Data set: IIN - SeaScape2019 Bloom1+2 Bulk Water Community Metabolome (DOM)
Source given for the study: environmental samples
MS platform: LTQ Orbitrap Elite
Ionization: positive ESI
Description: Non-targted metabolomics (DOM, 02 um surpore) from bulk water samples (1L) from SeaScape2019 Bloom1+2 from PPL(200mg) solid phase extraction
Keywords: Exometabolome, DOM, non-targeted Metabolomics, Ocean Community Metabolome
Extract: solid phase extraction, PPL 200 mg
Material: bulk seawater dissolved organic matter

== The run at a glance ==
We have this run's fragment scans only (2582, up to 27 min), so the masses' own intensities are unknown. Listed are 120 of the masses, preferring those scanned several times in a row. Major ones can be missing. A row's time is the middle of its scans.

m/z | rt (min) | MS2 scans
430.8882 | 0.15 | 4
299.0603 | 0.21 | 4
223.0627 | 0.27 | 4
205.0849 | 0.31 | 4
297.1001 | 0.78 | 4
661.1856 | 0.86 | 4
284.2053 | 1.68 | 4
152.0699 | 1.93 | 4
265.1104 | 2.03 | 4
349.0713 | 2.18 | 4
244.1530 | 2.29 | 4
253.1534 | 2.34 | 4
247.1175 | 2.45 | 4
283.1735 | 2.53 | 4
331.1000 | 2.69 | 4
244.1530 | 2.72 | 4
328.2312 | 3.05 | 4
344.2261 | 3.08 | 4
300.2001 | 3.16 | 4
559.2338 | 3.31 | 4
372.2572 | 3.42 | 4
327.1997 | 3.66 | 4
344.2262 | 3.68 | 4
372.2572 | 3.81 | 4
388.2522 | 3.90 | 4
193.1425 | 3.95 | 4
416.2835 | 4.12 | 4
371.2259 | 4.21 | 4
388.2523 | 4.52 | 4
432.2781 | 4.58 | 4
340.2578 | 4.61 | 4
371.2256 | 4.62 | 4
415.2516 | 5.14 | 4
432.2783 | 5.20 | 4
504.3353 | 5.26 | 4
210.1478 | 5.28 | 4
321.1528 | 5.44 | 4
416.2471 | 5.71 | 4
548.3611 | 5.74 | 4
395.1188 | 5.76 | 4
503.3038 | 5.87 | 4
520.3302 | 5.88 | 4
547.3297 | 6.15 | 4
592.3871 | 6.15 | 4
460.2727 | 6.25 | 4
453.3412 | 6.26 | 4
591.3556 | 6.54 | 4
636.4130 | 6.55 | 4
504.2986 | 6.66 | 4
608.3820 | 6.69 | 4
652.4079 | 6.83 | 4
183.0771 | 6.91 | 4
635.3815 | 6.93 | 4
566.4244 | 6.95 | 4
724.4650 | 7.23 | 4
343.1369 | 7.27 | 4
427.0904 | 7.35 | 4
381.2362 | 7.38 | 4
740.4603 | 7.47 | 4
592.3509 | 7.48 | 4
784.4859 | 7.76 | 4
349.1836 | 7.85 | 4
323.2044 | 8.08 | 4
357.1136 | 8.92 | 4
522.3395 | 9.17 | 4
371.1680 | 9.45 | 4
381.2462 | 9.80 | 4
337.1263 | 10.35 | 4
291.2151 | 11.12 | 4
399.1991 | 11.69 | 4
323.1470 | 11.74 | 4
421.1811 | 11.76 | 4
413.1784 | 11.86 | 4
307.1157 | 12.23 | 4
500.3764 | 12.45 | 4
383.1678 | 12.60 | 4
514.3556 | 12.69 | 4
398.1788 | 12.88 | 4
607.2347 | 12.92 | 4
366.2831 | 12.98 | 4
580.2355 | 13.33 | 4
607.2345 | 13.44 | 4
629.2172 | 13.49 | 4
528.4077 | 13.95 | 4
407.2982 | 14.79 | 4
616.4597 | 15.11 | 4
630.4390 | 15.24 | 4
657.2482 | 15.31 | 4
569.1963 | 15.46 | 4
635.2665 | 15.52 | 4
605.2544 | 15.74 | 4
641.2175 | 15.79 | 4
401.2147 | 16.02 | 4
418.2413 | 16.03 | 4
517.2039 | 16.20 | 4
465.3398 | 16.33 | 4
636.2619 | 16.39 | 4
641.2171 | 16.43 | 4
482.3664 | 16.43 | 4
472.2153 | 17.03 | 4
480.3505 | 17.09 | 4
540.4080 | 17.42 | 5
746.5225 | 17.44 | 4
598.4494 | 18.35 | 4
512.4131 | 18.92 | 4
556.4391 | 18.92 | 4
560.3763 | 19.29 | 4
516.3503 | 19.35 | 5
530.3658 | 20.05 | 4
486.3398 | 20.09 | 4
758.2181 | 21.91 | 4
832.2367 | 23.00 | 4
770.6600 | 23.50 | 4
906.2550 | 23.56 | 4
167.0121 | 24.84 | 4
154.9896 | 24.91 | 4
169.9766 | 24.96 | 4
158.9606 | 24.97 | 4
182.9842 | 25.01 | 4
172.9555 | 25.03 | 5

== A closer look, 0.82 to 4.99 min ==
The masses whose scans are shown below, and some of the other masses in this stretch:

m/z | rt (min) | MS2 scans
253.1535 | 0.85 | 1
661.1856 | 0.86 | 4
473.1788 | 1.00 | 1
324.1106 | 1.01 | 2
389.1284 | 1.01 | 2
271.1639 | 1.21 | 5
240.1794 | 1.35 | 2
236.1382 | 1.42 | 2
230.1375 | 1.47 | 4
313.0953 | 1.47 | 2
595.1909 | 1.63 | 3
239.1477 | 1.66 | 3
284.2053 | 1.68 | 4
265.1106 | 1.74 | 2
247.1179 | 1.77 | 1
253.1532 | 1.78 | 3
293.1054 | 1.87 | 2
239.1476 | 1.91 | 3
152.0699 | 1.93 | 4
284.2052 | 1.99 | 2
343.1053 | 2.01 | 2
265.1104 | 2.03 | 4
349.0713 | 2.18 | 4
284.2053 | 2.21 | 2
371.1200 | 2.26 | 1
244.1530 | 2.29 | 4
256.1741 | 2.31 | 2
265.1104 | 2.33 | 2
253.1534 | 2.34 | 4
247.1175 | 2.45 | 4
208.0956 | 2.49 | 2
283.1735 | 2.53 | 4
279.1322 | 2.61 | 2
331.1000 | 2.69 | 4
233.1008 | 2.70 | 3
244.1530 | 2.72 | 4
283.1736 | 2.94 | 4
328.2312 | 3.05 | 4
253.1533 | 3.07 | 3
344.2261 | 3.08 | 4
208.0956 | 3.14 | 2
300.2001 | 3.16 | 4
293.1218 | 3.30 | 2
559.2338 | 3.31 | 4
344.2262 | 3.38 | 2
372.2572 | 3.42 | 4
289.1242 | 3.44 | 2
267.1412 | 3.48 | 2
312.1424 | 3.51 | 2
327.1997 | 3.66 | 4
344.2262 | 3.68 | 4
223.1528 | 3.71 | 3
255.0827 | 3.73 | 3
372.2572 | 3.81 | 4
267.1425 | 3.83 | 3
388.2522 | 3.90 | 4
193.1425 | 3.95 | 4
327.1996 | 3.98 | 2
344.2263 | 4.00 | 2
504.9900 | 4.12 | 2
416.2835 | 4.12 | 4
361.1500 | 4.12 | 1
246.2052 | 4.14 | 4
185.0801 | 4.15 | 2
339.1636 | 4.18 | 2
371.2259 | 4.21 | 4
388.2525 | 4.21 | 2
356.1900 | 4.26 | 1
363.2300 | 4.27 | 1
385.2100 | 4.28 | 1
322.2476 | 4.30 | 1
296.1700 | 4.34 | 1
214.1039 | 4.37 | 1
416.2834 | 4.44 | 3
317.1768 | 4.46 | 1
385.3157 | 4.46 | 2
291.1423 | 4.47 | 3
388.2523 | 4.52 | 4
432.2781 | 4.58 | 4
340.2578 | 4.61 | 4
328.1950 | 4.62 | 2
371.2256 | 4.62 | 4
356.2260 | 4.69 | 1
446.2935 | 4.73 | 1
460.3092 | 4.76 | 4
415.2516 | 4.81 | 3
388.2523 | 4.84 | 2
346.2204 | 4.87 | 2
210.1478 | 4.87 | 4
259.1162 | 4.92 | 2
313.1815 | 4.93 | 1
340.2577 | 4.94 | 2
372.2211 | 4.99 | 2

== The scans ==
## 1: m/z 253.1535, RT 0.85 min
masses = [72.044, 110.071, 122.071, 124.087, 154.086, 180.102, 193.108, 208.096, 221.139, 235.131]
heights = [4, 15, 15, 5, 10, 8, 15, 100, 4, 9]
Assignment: Ion formula C13H21N2O3+; adduct and structure open. Another ion of the same compound would help confirm this.
Assigned peaks:
  154.086: C8H12NO2+
  180.102: C10H14NO2+
  193.108: C11H15NO2+•
  208.096: C11H14NO3+

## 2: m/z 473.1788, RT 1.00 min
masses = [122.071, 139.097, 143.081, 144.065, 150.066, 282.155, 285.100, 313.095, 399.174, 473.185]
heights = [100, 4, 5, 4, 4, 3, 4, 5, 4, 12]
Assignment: Low-mass fragments fit 143.081 C6H11N2O2+, 122.071 C6H8N3+. Candidate ion formulas, none certain: C18H29N6O7S+ 0.24. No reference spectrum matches.

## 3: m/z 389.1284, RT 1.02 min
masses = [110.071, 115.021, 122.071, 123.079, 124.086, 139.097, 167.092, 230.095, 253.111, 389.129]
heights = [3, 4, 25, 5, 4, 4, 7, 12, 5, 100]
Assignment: Formula only (level 4): C16H17FN8OS, [M+H]+.
Assigned peaks:
  110.071: C5H8N3+
  115.021: C5H7OS+
  122.071: C6H8N3+
  124.086: C6H10N3+
  139.097: C6H11N4+
  167.092: C7H11N4O+
  230.095: C12H11FN4+•
  389.129: precursor

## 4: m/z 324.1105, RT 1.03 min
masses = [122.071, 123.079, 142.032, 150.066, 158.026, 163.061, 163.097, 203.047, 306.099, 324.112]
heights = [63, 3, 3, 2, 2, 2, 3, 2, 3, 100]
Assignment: Ion formula C13H18N5O3S+; adduct and structure open.
Assigned peaks:
  122.071: C6H8N3+
  142.032: C6H8NOS+
  163.097: C8H11N4+
  324.112: precursor

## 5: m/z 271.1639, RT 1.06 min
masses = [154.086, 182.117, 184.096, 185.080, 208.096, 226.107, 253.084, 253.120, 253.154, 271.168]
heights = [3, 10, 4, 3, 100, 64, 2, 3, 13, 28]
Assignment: Likely formula C13H22N2O4 ([M+H]+, ion C13H23N2O4+).
Assigned peaks:
  182.117: C10H16NO2+
  208.096: C11H14NO3+
  226.107: C11H16NO4+
  253.154: C13H21N2O3+

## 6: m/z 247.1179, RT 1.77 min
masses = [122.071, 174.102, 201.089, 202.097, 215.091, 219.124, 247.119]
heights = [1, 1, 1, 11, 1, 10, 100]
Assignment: Ion formula C12H15N4O2+; adduct and structure open.
Assigned peaks:
  122.071: C6H8N3+
  174.102: C10H12N3+
  202.097: C11H12N3O+
  215.091: C11H11N4O+
  219.124: C11H15N4O+
  247.119: precursor

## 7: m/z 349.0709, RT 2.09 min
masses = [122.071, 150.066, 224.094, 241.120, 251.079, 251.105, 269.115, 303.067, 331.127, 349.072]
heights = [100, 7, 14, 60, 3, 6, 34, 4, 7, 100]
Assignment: Precursor loses SO3 to 269.115. Low-mass fragments fit 122.071 C6H8N3+. Candidate ion formulas, none certain: C12H18ClN4O4S+ 0.08. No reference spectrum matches.

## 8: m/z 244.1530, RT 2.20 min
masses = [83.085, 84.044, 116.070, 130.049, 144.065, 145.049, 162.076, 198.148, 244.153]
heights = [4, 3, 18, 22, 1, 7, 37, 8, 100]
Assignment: Ion formula C12H22NO4+; adduct and structure open. Likely class: Carboxylic acids and derivatives.
Assigned peaks:
  83.085: C6H11+
  84.044: C4H6NO+
  116.070: C5H10NO2+
  130.049: C5H8NO3+
  145.049: C6H9O4+
  162.076: C6H12NO4+
  198.148: C11H20NO2+
  244.153: precursor

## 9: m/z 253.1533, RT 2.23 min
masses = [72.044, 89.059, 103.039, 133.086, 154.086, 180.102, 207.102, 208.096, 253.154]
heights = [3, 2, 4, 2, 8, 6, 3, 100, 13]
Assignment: Likely formula C13H20N2O3 ([M+H]+, ion C13H21N2O3+).
Chance of each structure for C13H20N2O3 [M+H]+:
  COc1ccc(OC(=O)N(C)C)c(CN(C)C)c1 0.06
  COc1ccc(CN(C)C)c(OC(=O)N(C)C)c1 0.04
  not listed 0.90
Assigned peaks:
  154.086: C8H12NO2+
  180.102: C10H14NO2+
  208.096: C11H14NO3+
  253.154: precursor

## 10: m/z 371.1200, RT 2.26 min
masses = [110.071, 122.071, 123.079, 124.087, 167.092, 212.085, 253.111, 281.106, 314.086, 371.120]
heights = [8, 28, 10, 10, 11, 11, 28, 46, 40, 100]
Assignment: Low-mass fragments fit 124.087 C6H10N3+, 122.071 C6H8N3+, 110.071 C5H8N3+. Commonly read as 110.071 (histidine immonium), though other structures fit. No formula scored well. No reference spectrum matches.

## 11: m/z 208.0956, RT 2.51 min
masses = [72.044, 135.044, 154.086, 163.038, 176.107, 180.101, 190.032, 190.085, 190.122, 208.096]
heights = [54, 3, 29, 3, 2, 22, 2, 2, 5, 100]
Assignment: Ion formula C11H14NO3+; adduct and structure open.
Assigned peaks:
  72.044: C3H6NO+
  135.044: C8H7O2+
  154.086: C8H12NO2+
  163.038: C9H7O3+
  180.101: C10H14NO2+
  190.085: C11H12NO2+
  208.096: precursor

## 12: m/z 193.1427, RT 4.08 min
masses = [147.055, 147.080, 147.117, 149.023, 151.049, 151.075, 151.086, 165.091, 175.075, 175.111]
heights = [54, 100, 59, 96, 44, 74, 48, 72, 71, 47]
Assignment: No formula scored well. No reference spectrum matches.

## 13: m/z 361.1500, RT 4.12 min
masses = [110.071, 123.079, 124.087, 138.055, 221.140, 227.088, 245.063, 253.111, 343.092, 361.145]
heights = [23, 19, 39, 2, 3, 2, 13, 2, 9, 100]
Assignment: Low-mass fragments fit 124.087 C6H10N3+, 110.071 C5H8N3+. Commonly read as 110.071 (histidine immonium), though other structures fit. No formula scored well. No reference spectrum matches.

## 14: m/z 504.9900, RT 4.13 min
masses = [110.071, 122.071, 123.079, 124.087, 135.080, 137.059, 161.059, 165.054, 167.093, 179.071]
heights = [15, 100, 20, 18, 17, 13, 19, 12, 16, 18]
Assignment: Low-mass fragments fit 135.080 C9H11O+, 124.087 C6H10N3+, 122.071 C6H8N3+, 110.071 C5H8N3+. Commonly read as 110.071 (histidine immonium), though other structures fit. No formula scored well. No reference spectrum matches.

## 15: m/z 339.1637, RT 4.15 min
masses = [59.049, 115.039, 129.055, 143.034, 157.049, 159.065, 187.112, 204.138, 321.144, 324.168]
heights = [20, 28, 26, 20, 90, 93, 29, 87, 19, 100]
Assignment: Low-mass fragments fit 143.034 C6H7O4+, 129.055 C6H9O3+, 115.039 C5H7O3+, 59.049 C3H7O+. No formula scored well. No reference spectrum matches.

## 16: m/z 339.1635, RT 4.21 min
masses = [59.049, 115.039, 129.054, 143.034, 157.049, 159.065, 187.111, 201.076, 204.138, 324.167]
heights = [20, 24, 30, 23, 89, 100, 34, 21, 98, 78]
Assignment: Low-mass fragments fit 143.034 C6H7O4+, 129.054 C6H9O3+, 115.039 C5H7O3+, 59.049 C3H7O+. No formula scored well. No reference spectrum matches.

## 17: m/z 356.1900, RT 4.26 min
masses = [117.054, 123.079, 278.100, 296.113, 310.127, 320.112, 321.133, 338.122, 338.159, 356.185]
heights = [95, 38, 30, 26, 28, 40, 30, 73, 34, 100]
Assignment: Low-mass fragments fit 117.054 C5H9O3+. No formula scored well. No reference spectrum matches.

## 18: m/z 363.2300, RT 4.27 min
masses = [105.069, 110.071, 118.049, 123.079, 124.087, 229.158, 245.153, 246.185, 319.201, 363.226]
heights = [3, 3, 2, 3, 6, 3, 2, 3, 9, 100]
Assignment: Low-mass fragments fit 124.087 C6H10N3+, 118.049 C4H8NO3+, 110.071 C5H8N3+, 105.069 C8H9+. Commonly read as 110.071 (histidine immonium), though other structures fit. No formula scored well. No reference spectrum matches.

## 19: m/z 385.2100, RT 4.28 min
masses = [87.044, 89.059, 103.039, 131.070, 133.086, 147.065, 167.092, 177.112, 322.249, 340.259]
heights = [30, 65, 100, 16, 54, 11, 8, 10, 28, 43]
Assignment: Low-mass fragments fit 133.086 C6H13O3+, 131.070 C6H11O3+, 103.039 C4H7O3+, 89.059 C4H9O2+, 87.044 C4H7O2+. Commonly read as 133.086 (polyethylene glycol unit), 89.059 (polyethylene glycol unit), though other structures fit. No formula scored well. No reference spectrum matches.

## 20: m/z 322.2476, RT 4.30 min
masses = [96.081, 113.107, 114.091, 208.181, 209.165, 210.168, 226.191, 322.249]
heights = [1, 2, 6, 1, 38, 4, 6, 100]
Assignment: Best ion formula, uncertain: C18H32N3O2+.
Assigned peaks:
  113.107: C6H13N2+
  114.091: C6H12NO+
  209.165: C12H21N2O+
  226.191: C12H24N3O+
  322.249: precursor

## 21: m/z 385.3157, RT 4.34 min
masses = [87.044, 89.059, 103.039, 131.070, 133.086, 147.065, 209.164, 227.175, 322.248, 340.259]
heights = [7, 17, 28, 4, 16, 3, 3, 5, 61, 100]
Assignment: Precursor loses C2H7N to 340.259. Low-mass fragments fit 133.086 C6H13O3+, 103.039 C4H7O3+, 89.059 C4H9O2+, 87.044 C4H7O2+. Commonly read as 133.086 (polyethylene glycol unit), 89.059 (polyethylene glycol unit), though other structures fit. No formula scored well. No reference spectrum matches.

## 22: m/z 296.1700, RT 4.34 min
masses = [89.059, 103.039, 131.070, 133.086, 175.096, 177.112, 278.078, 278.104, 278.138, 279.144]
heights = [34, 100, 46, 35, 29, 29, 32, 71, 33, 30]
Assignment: Tentatively 1,4,7,10,13,16-hexaoxacyclooctadecan-2-one, O=C1COCCOCCOCCOCCOCCO1 (C12H22O7, [M+NH4]+).
Chance of each structure for C12H22O7 [M+NH4]+:
  1,4,7,10,13,16-hexaoxacyclooctadecan-2-one, O=C1COCCOCCOCCOCCOCCO1 0.60
  not listed 0.40
Assigned peaks:
  89.059: C4H9O2+
  103.039: C4H7O3+
  131.070: C6H11O3+
  133.086: C6H13O3+
  175.096: C8H15O4+
  177.112: C8H17O4+

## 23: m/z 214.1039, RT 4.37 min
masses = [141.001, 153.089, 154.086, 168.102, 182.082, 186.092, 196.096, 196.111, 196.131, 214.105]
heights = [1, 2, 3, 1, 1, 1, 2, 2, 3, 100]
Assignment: No formula scored well. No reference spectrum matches.

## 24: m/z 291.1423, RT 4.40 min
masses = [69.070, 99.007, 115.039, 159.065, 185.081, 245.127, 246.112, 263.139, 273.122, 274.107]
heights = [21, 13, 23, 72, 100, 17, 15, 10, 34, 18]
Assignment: Low-mass fragments fit 159.065 C7H11O4+, 115.039 C5H7O3+, 99.007 C4H3O3+, 69.070 C5H9+. No formula scored well. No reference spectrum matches.

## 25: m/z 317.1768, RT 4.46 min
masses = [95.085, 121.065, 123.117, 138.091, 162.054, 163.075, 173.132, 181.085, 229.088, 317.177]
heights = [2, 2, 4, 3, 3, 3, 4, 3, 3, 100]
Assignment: Low-mass fragments fit 173.132 C13H17+, 123.117 C9H15+, 95.085 C7H11+. No formula scored well. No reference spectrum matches.

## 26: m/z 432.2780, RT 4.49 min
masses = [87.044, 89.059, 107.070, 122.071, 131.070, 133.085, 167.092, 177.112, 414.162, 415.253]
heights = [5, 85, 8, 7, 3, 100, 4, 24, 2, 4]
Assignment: Likely Nonaethylene glycol, OCCOCCOCCOCCOCCOCCOCCOCCOCCO (C18H38O10, [M+NH4]+). Likely class: Organooxygen compounds.
Chance of each structure for C18H38O10 [M+NH4]+:
  Nonaethylene glycol, OCCOCCOCCOCCOCCOCCOCCOCCOCCO 0.87
  not listed 0.13
Assigned peaks:
  87.044: C4H7O2+
  89.059: C4H9O2+ from *CCOCCO
  107.070: C4H11O3+ from *OCCOCCO
  133.085: C6H13O3+ from *CCOCCOCCO
  177.112: C8H17O4+ from *CCOCCOCCOCCO
  415.253: C18H39O10+

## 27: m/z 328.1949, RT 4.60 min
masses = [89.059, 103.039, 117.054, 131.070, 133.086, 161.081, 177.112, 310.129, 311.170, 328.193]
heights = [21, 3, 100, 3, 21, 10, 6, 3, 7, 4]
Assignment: Likely COC(=O)COCCOCCOCCOCCOCCO (C13H26O8, [M+NH4]+). Likely class: Carboxylic acids and derivatives.
Chance of each structure for C13H26O8 [M+NH4]+:
  COC(=O)COCCOCCOCCOCCOCCO 0.73
  not listed 0.27
Assigned peaks:
  89.059: C4H9O2+ from *CCOCCO
  117.054: C5H9O3+
  133.086: C6H13O3+ from *CCOCCOCCO
  161.081: C7H13O4+
  177.112: C8H17O4+ from *CCOCCOCCOCCO
  311.170: C13H27O8+
  328.193: precursor

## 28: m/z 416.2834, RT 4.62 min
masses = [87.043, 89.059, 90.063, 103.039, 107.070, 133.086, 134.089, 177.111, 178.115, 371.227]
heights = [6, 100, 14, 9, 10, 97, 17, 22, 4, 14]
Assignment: Likely formula C18H38O9 ([M+NH4]+, ion C18H42NO9+). Likely class: Organooxygen compounds.
Chance of each structure for C18H38O9 [M+NH4]+:
  3,6,9,12,15,18,21,24-octaoxahexacosan-1-ol, CCOCCOCCOCCOCCOCCOCCOCCOCCO 0.41
  not listed 0.59
Assigned peaks:
  87.043: C4H7O2+
  89.059: C4H9O2+
  103.039: C4H7O3+
  107.070: C4H11O3+
  133.086: C6H13O3+
  177.111: C8H17O4+
  371.227: C16H35O9+

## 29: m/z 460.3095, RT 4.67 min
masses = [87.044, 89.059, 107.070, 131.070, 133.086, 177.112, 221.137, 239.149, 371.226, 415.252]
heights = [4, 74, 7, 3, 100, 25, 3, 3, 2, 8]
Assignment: Tentatively PEG-10EO, CCOCCOCCOCCOCCOCCOCCOCCOCCOCCO (C20H42O10, [M+NH4]+). Likely class: Organooxygen compounds.
Chance of each structure for C20H42O10 [M+NH4]+:
  PEG-10EO, CCOCCOCCOCCOCCOCCOCCOCCOCCOCCO 0.54
  not listed 0.46
Assigned peaks:
  89.059: C4H9O2+
  107.070: C4H11O3+
  133.086: C6H13O3+
  177.112: C8H17O4+
  415.252: C18H39O10+

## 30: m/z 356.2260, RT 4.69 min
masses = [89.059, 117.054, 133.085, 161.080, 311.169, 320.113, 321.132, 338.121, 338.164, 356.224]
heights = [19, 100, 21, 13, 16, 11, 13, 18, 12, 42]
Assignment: Likely formula C15H30O8 ([M+NH4]+, ion C15H34NO8+).
Chance of each structure for C15H30O8 [M+NH4]+:
  CCOCCOCCOCCOCCOCCOCC(=O)OC 0.10
  CCOC(=O)CCOCCOCCOCCOCCOCCO 0.03
  not listed 0.87
Assigned peaks:
  89.059: C4H9O2+
  117.054: C5H9O3+
  133.085: C6H13O3+
  161.080: C7H13O4+
  311.169: C13H27O8+
  356.224: precursor

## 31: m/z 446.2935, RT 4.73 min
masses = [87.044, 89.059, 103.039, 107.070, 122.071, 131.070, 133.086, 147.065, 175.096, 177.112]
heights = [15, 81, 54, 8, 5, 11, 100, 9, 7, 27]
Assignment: Likely formula C19H40O10 ([M+NH4]+, ion C19H44NO10+). Likely class: Organooxygen compounds.
Chance of each structure for C19H40O10 [M+NH4]+:
  nonaethylene glycol monomethyl ether, COCCOCCOCCOCCOCCOCCOCCOCCOCCO 0.46
  not listed 0.54
Assigned peaks:
  87.044: C4H7O2+
  89.059: C4H9O2+
  103.039: C4H7O3+
  107.070: C4H11O3+
  131.070: C6H11O3+
  133.086: C6H13O3+
  147.065: C6H11O4+
  175.096: C8H15O4+
  177.112: C8H17O4+

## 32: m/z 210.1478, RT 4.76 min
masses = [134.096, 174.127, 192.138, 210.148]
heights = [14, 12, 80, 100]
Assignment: Likely 1-[N-(2-hydroxypropyl)anilino]propan-2-ol, CC(O)CN(CC(C)O)c1ccccc1 (C12H19NO2, [M+H]+). Likely class: Organonitrogen compounds.
Chance of each structure for C12H19NO2 [M+H]+:
  1-[N-(2-hydroxypropyl)anilino]propan-2-ol, CC(O)CN(CC(C)O)c1ccccc1 0.71
  1-[2-(2-hydroxypropylamino)phenyl]propan-2-ol, CC(O)CNc1ccccc1CC(C)O 0.04
  not listed 0.25
Assigned peaks:
  134.096: C9H12N+
  174.127: C12H16N+
  192.138: C12H18NO+
  210.148: precursor

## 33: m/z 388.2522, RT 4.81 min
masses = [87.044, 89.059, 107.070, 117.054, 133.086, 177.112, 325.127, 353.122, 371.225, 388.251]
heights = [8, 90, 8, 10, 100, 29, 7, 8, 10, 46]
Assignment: Tentatively Octaethylene glycol, OCCOCCOCCOCCOCCOCCOCCOCCO (C16H34O9, [M+NH4]+). Likely class: Organooxygen compounds.
Chance of each structure for C16H34O9 [M+NH4]+:
  Octaethylene glycol, OCCOCCOCCOCCOCCOCCOCCOCCO 0.51
  not listed 0.49
Assigned peaks:
  87.044: C4H7O2+
  89.059: C4H9O2+
  107.070: C4H11O3+
  117.054: C5H9O3+
  133.086: C6H13O3+
  177.112: C8H17O4+
  371.225: C16H35O9+
  388.251: precursor

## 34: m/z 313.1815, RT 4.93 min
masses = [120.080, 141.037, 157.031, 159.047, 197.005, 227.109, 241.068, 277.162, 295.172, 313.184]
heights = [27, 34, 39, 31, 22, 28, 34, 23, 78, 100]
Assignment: Precursor loses H2O to 295.172, 2 H2O to 277.162. No formula scored well. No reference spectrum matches.

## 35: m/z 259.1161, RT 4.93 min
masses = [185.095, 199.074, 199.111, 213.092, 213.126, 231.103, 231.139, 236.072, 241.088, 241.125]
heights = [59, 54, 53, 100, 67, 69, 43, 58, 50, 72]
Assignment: Best ion formula, uncertain: C12H19O6+. Another ion of the same compound would help confirm this.

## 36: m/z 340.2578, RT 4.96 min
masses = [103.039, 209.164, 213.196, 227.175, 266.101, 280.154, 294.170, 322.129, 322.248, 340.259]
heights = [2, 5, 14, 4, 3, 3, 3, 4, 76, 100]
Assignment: Likely formula C18H33N3O3 ([M+H]+, ion C18H34N3O3+).
Chance of each structure for C18H33N3O3 [M+H]+:
  O=C1CCCCCNC(=O)CCCCCNC(=O)CCCCCN1 0.19
  O=C1CCCCCNC(=O)CCCCC(=O)NCCCCCCN1 (in silico) 0.10
  not listed 0.71
Assigned peaks:
  209.164: C12H21N2O+
  213.196: C12H25N2O+
  227.175: C12H23N2O2+
  322.248: C18H32N3O2+
  340.259: precursor

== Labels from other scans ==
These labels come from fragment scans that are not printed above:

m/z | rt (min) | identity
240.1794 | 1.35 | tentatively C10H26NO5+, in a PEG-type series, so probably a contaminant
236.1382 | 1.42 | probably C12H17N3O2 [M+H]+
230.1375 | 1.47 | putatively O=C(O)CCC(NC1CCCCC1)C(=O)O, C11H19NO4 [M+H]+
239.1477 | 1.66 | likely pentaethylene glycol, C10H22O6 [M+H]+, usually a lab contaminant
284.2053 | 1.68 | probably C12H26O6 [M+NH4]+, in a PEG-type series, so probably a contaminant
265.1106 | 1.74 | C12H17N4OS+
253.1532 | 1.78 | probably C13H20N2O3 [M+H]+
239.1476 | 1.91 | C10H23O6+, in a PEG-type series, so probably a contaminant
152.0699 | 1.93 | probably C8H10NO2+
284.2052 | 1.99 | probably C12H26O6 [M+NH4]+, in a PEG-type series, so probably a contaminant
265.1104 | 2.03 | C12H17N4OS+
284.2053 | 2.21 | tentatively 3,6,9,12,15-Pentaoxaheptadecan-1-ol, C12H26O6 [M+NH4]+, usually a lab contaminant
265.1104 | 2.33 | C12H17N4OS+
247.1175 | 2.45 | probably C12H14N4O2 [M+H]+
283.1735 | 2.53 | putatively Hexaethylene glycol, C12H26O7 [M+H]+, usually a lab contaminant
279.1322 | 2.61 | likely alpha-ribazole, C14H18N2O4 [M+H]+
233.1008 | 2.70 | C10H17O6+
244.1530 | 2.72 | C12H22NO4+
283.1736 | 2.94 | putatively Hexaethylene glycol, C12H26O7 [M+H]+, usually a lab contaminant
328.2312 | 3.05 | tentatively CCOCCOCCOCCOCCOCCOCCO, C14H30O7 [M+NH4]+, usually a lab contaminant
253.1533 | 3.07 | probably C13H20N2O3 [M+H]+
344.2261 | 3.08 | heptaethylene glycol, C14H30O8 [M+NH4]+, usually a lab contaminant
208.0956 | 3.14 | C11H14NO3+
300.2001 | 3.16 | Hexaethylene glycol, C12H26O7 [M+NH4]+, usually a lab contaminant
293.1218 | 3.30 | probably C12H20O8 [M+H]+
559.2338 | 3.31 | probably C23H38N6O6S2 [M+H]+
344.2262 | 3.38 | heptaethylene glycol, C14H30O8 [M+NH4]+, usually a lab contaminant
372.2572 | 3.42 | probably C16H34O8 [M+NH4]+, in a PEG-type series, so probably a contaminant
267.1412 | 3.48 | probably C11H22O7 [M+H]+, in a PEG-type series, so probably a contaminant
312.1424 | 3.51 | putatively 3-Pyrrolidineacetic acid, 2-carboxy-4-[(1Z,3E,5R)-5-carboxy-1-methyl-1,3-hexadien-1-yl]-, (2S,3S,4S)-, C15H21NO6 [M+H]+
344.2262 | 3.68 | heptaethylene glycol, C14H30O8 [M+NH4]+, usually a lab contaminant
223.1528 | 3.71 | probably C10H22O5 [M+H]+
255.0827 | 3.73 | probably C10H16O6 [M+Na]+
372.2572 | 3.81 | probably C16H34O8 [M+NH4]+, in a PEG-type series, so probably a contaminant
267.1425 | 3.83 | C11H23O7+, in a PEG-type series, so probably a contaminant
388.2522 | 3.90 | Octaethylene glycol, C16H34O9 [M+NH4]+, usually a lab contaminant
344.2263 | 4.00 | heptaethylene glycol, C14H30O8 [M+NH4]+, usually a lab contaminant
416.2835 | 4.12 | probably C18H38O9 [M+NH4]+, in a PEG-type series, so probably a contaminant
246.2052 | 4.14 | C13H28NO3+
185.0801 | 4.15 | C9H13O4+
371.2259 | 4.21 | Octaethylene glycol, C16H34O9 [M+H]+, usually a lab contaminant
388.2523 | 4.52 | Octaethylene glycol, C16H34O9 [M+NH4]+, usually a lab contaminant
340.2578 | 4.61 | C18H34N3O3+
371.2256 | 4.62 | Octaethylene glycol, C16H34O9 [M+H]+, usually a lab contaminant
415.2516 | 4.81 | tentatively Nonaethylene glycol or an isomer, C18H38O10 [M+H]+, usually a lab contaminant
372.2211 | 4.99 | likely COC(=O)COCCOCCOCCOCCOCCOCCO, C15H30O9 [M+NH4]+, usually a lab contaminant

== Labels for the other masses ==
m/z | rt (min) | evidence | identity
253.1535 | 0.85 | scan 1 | probably C13H21N2O3+
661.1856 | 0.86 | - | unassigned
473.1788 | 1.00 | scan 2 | unassigned
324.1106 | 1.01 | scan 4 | C13H18N5O3S+
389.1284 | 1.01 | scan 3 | probably C16H17FN8OS [M+H]+
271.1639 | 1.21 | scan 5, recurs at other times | probably C13H22N2O4 [M+H]+ (perhaps background, or a peak's tail)
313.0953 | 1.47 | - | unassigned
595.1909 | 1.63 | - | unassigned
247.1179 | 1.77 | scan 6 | C12H15N4O2+
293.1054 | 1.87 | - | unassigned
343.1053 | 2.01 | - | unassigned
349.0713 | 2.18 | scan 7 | unassigned
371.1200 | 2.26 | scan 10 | unassigned
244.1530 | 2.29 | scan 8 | C12H22NO4+
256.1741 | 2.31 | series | likely a PEG-type polymer or detergent, in a series with steps of C2H4O
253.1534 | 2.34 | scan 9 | probably C13H20N2O3 [M+H]+
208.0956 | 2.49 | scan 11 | C11H14NO3+
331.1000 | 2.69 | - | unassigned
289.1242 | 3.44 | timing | probably [M+Na]+ of the molecule that gives 267.1412 (C11H22O7), in a PEG-type series, so probably a contaminant
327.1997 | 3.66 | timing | probably [M+H]+ of the molecule that gives 344.2262 (heptaethylene glycol), usually a lab contaminant
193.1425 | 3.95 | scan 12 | unassigned
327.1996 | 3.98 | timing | probably [M+H]+ of the molecule that gives 344.2263 (heptaethylene glycol), usually a lab contaminant
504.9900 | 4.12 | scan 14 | unassigned
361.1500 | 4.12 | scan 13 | unassigned
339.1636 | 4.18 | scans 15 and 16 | unassigned
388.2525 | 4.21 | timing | probably [M+NH4]+ of the molecule that gives 371.2259 (Octaethylene glycol), usually a lab contaminant
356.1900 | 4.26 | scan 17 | unassigned
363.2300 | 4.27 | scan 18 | unassigned
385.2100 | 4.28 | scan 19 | unassigned
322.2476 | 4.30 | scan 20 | tentatively C18H32N3O2+
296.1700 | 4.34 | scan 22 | tentatively 1,4,7,10,13,16-hexaoxacyclooctadecan-2-one, C12H22O7 [M+NH4]+, usually a lab contaminant
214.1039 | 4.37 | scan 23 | unassigned
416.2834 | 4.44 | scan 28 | probably C18H38O9 [M+NH4]+, in a PEG-type series, so probably a contaminant
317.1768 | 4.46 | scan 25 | unassigned
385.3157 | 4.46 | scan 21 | unassigned
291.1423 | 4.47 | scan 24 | unassigned
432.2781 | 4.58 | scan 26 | likely Nonaethylene glycol, C18H38O10 [M+NH4]+, usually a lab contaminant
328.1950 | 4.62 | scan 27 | likely COC(=O)COCCOCCOCCOCCOCCO, C13H26O8 [M+NH4]+, usually a lab contaminant
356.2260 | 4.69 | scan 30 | probably C15H30O8 [M+NH4]+
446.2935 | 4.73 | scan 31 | probably C19H40O10 [M+NH4]+
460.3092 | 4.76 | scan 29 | tentatively PEG-10EO, C20H42O10 [M+NH4]+, usually a lab contaminant
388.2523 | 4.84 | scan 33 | tentatively Octaethylene glycol, C16H34O9 [M+NH4]+, usually a lab contaminant
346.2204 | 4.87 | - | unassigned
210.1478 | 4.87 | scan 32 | likely 1-[N-(2-hydroxypropyl)anilino]propan-2-ol, C12H19NO2 [M+H]+, usually a lab contaminant
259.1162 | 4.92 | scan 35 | tentatively C12H19O6+
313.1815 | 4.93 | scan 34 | unassigned
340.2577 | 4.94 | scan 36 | probably C18H33N3O3 [M+H]+

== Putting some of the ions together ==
- At 3.48 min, 2 masses probably come from one molecule, C11H22O7, in a PEG-type series, so probably a contaminant: 267.1412 [M+H]+ and 289.1242 [M+Na]+.
- At 3.68 min, 2 masses probably come from one molecule, heptaethylene glycol (C14H30O8), usually a lab contaminant: 344.2262 [M+NH4]+ and 327.1997 [M+H]+.
- At 4.00 min, 2 masses probably come from one molecule, heptaethylene glycol (C14H30O8), usually a lab contaminant: 344.2263 [M+NH4]+ and 327.1996 [M+H]+.
- At 4.21 min, 2 masses probably come from one molecule, Octaethylene glycol (C16H34O9), usually a lab contaminant: 371.2259 [M+H]+ and 388.2525 [M+NH4]+.